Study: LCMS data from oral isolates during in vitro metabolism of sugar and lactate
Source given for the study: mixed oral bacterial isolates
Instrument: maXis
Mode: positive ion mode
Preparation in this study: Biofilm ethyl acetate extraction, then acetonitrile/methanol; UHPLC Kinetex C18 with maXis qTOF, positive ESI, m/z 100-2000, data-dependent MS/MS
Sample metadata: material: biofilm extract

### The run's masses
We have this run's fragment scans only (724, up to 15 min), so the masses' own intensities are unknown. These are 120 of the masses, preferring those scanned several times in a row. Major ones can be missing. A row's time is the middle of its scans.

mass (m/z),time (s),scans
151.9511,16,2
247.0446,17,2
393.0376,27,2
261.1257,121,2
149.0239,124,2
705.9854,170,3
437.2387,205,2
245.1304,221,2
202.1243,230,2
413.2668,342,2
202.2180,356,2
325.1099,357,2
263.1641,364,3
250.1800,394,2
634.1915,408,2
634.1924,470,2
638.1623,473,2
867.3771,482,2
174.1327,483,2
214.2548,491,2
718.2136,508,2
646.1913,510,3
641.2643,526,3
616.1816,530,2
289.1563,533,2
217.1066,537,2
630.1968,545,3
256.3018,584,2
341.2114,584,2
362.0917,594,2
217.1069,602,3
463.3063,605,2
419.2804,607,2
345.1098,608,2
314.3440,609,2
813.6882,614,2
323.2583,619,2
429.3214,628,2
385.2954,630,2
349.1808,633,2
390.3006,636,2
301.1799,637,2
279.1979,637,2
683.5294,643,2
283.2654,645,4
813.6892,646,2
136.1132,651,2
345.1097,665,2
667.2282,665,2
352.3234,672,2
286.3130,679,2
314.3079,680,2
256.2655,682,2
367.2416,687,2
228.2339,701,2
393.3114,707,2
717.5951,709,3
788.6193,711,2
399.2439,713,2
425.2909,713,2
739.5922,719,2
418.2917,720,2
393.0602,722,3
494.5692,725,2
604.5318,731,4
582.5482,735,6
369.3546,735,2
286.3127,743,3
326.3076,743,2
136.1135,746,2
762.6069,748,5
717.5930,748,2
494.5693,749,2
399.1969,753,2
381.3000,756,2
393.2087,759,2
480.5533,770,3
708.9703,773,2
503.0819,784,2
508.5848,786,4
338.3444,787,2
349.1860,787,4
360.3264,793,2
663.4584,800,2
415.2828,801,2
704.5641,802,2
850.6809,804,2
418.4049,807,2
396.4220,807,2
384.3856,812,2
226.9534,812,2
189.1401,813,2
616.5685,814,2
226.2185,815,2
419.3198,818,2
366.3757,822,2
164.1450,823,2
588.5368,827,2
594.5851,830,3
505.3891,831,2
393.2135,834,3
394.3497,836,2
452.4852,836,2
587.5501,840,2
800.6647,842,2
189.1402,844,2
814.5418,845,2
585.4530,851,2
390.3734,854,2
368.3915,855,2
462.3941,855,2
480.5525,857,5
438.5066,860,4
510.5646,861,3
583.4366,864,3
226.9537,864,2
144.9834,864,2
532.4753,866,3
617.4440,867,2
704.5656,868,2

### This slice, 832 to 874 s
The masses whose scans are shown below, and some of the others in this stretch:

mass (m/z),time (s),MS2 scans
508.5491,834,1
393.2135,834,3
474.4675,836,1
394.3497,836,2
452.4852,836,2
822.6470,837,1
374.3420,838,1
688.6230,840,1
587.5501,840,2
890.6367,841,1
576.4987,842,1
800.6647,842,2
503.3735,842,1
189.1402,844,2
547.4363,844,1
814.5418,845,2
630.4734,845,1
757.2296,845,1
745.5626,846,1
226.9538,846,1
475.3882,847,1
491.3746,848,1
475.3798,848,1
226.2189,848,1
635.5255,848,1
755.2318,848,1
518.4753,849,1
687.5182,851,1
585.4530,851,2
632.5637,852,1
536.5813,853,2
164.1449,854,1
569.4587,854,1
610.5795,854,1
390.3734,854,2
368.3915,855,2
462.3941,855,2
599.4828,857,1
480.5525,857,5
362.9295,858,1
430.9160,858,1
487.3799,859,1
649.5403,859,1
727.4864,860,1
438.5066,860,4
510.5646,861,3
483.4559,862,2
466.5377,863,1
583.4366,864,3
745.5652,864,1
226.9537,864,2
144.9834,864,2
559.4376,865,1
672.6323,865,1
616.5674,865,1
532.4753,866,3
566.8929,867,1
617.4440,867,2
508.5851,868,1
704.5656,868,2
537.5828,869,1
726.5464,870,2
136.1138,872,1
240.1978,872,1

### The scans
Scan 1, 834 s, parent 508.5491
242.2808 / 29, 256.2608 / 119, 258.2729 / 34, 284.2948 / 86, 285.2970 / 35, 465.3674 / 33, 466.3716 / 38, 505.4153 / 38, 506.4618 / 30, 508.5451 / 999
Ion formula probably C34H70NO+. This scan alone may not settle the call.

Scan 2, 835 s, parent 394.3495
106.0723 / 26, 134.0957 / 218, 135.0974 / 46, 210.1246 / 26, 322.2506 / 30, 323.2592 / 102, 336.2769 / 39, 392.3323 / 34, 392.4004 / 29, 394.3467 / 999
Tentatively DODPA, CC(C)(C)CC(C)(C)c1ccc(Nc2ccc(C(C)(C)CC(C)(C)C)cc2)cc1 or a related isomer (C28H43N, [M+H]+). Confidence 0.57. Likely class: Benzene and substituted derivatives.
Chance of each structure for C28H43N [M+H]+:
  DODPA, CC(C)(C)CC(C)(C)c1ccc(Nc2ccc(C(C)(C)CC(C)(C)C)cc2)cc1 (21%)
  not listed (79%)
Assigned peaks:
  m/z 134.0957 C9H12N+
  m/z 322.2506 C23H32N+
  m/z 394.3467 C28H44N+ (precursor)

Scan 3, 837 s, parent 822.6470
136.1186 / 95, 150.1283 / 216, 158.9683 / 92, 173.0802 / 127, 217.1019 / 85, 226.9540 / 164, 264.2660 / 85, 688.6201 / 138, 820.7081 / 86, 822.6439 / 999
Tentatively the lipid HexCer 40:1;O3 (C46H89NO9, [M+Na]+). Another ion of the same compound would help confirm this. Confidence 0.67.
Assigned peaks:
  m/z 150.1283 C10H16N+
  m/z 173.0802 C8H13O4+
  m/z 822.6439 C46H89NNaO9+ (precursor)

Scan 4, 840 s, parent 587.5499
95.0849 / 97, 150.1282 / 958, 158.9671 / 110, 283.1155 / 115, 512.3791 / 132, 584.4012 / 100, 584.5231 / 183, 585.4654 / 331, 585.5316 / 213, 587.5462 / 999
Small ions: 150.1282 C10H16N+. No confident formula. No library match.

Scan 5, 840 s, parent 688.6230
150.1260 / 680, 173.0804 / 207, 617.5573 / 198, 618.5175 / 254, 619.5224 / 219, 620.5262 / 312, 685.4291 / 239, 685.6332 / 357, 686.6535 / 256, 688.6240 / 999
Ion formula probably C42H83NNaO4+. Another ion of the same compound would help confirm this.

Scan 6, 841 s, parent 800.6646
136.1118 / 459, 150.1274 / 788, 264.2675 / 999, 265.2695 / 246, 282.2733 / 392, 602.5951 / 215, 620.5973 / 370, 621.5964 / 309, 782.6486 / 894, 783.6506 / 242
Elutes with scan 3, and the two masses fit one molecule, C46H89NO9, as [M+Na]+ there and [M+H]+ here. That would make the ion C46H90NO9+.
Assigned peaks:
  m/z 136.1118 C9H14N+
  m/z 150.1274 C10H16N+
  m/z 264.2675 C18H34N+
  m/z 620.5973 C40H78NO3+
  m/z 621.5964 C44H77O+
  m/z 782.6486 C46H88NO8+

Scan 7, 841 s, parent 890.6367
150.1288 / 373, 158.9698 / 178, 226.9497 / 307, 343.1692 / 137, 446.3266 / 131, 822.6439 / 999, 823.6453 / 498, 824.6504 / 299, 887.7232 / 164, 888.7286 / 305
Small ions: 150.1288 C10H16N+. No confident formula. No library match.

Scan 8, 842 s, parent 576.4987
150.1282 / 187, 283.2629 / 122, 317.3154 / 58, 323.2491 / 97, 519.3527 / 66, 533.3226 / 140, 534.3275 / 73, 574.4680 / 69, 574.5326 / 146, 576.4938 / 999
Ion formula probably C34H67NNaO4+. Another ion of the same compound would help confirm this.

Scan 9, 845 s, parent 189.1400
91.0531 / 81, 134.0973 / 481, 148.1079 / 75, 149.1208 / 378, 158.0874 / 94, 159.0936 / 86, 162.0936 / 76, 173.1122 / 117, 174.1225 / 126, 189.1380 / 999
Ion formula probably C12H17N2+. This scan alone may not settle the call.

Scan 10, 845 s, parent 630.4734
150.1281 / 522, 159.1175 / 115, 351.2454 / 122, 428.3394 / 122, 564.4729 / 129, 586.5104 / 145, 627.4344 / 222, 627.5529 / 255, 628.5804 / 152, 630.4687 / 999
Small ions: 150.1281 C10H16N+. No confident formula. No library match.

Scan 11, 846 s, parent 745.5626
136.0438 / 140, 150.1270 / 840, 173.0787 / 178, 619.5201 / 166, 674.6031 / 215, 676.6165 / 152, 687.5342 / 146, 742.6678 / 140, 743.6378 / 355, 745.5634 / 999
No confident formula. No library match.

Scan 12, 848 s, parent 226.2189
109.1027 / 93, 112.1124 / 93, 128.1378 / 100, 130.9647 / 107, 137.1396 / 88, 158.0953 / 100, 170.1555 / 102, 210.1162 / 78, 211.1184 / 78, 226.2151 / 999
Ion formula probably C14H28NO+. This scan alone may not settle the call.

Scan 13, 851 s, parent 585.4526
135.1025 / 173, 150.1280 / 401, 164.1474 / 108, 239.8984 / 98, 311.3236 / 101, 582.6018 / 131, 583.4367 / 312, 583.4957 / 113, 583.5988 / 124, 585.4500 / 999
Small ions: 150.1280 C10H16N+. No confident formula. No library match.

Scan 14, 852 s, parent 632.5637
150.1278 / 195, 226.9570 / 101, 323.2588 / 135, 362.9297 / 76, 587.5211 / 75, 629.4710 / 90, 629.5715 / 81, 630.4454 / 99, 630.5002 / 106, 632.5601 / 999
Ion formula probably C38H75NNaO4+. Another ion of the same compound would help confirm this.

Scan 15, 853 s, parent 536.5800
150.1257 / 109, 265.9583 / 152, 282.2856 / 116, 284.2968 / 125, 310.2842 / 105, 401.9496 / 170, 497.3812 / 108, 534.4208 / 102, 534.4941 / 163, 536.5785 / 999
Ion formula probably C36H74NO+. This scan alone may not settle the call.

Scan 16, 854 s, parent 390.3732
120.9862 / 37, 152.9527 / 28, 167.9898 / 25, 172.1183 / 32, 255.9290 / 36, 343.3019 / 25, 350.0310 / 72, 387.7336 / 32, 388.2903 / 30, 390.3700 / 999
Ion formula probably C24H49NNaO+. Another ion of the same compound would help confirm this.

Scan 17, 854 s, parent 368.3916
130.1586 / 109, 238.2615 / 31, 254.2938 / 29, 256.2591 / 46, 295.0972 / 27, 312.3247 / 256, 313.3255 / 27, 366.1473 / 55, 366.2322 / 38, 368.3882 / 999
Ion formula probably C24H50NO+. Confidence 0.54.
Assigned peaks:
  m/z 130.1586 C8H20N+
  m/z 312.3247 C20H42NO+
  m/z 368.3882 C24H50NO+ (precursor)

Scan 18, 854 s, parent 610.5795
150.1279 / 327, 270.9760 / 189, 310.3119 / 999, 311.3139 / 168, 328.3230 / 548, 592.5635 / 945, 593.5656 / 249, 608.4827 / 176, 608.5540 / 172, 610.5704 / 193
Ion C38H76NO4+, likely [M+H]+ of C38H75NO4; structure open. Confidence 0.82. Likely class: Sphingolipids.
Assigned peaks:
  m/z 150.1279 C10H16N+
  m/z 310.3119 C20H40NO+
  m/z 328.3230 C20H42NO2+
  m/z 592.5635 C38H74NO3+
  m/z 610.5704 C38H76NO4+ (precursor)

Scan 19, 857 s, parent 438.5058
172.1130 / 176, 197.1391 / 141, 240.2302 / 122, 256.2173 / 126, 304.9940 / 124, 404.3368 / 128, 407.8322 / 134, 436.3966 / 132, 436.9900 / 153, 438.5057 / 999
Ion formula probably C30H64N+. This scan alone may not settle the call. Some main peaks are unassigned, so the spectrum may be mixed.

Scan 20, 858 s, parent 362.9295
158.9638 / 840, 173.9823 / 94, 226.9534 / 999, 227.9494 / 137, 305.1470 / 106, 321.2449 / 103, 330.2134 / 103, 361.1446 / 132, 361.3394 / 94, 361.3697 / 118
Reads as salt cluster ion. Confidence 0.80.

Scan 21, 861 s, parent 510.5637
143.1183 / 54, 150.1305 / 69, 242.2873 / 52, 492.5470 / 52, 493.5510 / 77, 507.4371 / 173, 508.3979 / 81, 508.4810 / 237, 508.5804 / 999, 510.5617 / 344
Ion formula probably C34H72NO+. This scan alone may not settle the call. Some main peaks are unassigned, so the spectrum may be mixed.

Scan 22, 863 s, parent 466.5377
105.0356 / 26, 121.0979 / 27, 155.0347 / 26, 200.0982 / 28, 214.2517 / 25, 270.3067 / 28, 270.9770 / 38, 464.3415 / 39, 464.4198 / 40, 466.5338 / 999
Ion formula probably C32H68N+. This scan alone may not settle the call.

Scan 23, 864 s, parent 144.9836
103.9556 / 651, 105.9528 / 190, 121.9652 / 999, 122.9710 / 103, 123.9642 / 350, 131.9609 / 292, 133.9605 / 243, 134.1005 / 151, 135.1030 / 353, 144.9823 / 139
Reads as inorganic or metal-containing ion. Confidence 0.80.

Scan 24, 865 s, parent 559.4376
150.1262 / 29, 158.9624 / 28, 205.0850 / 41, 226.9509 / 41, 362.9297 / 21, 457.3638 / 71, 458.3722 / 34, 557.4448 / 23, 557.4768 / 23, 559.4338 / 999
No confident formula. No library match.

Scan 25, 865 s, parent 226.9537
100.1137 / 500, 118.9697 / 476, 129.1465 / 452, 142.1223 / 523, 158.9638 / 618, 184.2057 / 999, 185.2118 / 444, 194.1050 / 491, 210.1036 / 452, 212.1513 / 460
No confident formula. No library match.

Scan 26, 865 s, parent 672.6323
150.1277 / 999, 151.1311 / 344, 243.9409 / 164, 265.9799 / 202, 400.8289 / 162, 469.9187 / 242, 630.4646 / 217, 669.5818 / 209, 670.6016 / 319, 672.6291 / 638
Composition C42H83NNaO3+; not identified further. Another ion of the same compound would help confirm this. Some main peaks are unassigned, so the spectrum may be mixed.

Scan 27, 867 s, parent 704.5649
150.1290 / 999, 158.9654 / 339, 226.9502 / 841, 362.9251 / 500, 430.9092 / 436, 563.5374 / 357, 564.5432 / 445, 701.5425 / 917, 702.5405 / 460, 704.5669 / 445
Ion formula probably C39H79NO7P+. This scan alone may not settle the call. Some main peaks are unassigned, so the spectrum may be mixed.

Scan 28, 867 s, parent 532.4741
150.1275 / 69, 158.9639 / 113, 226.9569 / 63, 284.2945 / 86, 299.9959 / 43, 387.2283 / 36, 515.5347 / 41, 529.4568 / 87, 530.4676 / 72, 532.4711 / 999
Ion formula probably C32H63NNaO3+. Another ion of the same compound would help confirm this.

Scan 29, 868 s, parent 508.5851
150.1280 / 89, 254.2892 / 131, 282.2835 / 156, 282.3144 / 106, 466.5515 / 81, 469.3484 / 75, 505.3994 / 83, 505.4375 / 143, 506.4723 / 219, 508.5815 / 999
Small ions: 150.1280 C10H16N+. No confident formula. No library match.

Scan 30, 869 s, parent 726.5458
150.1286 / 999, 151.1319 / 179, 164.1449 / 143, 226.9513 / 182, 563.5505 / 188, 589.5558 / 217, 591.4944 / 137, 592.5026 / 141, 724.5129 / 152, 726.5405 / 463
Tentatively the lipid PE O-36:4 (C41H76NO7P, [M+H]+). Confidence 0.57.
Assigned peaks:
  m/z 150.1286 C10H16N+
  m/z 164.1449 C11H18N+
  m/z 589.5558 C39H73O3+
  m/z 726.5405 C41H77NO7P+ (precursor)

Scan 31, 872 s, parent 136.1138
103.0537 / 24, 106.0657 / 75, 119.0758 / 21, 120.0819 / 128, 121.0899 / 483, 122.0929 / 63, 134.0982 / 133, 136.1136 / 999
Formula candidates: C9H14N+ 0.40. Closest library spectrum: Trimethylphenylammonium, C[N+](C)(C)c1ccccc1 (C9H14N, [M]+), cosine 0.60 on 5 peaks; too weak to name it.

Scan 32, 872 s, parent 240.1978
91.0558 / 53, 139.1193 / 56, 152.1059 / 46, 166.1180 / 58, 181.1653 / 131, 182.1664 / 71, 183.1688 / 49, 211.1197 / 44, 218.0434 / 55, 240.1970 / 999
Ion formula probably C14H26NO2+. This scan alone may not settle the call.

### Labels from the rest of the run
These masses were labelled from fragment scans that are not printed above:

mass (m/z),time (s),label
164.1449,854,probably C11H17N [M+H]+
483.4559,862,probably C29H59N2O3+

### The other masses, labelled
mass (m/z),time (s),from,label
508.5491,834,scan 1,tentatively C34H70NO+
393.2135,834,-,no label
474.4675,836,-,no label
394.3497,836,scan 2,"tentatively DODPA or an isomer, C28H43N [M+H]+, usually a lab contaminant"
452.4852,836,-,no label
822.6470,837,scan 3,"tentatively HexCer 40:1;O3, C46H89NO9 [M+Na]+"
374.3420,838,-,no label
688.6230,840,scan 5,tentatively C42H83NNaO4+
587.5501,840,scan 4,no label
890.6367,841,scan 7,no label
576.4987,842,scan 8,tentatively C34H67NNaO4+
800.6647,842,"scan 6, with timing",probably [M+H]+ of the molecule that gives 822.6470 (tentatively HexCer 40:1;O3)
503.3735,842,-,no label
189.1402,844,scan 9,tentatively C12H17N2+
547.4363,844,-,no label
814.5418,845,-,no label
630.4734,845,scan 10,no label
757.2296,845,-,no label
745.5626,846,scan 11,no label
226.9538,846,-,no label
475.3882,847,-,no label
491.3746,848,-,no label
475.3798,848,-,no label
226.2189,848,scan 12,tentatively C14H28NO+
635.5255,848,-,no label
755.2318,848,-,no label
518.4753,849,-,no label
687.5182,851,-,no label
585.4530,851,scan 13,no label
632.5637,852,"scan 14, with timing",probably [M+Na]+ of the molecule that gives 610.5795 (C38H75NO4)
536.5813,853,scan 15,tentatively C36H74NO+
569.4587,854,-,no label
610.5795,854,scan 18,probably C38H75NO4 [M+H]+
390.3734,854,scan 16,tentatively C24H49NNaO+
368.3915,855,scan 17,tentatively C24H50NO+
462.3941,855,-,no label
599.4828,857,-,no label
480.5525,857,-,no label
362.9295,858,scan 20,probably a salt cluster ion
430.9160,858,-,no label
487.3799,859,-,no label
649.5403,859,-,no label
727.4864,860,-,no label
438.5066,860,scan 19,tentatively C30H64N+ (the spectrum may be mixed)
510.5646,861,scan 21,tentatively C34H72NO+ (the spectrum may be mixed)
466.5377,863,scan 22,tentatively C32H68N+
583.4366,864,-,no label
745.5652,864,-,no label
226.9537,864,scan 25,no label
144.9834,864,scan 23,probably an inorganic or metal-containing ion
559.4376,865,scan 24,no label
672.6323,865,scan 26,probably C42H83NNaO3+ (the spectrum may be mixed)
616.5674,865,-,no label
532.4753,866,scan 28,tentatively C32H63NNaO3+
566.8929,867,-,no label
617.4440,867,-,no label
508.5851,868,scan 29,no label
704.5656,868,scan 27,tentatively C39H79NO7P+ (the spectrum may be mixed)
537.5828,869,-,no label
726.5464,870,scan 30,"tentatively PE O-36:4, C41H76NO7P [M+H]+"
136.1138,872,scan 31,no label
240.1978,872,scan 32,tentatively C14H26NO2+

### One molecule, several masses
- At 837 s, 2 masses probably come from one molecule, tentatively HexCer 40:1;O3 (C46H89NO9): 822.6470 [M+Na]+ and 800.6647 [M+H]+.
- At 854 s, 2 masses probably come from one molecule, C38H75NO4: 610.5795 [M+H]+ and 632.5637 [M+Na]+.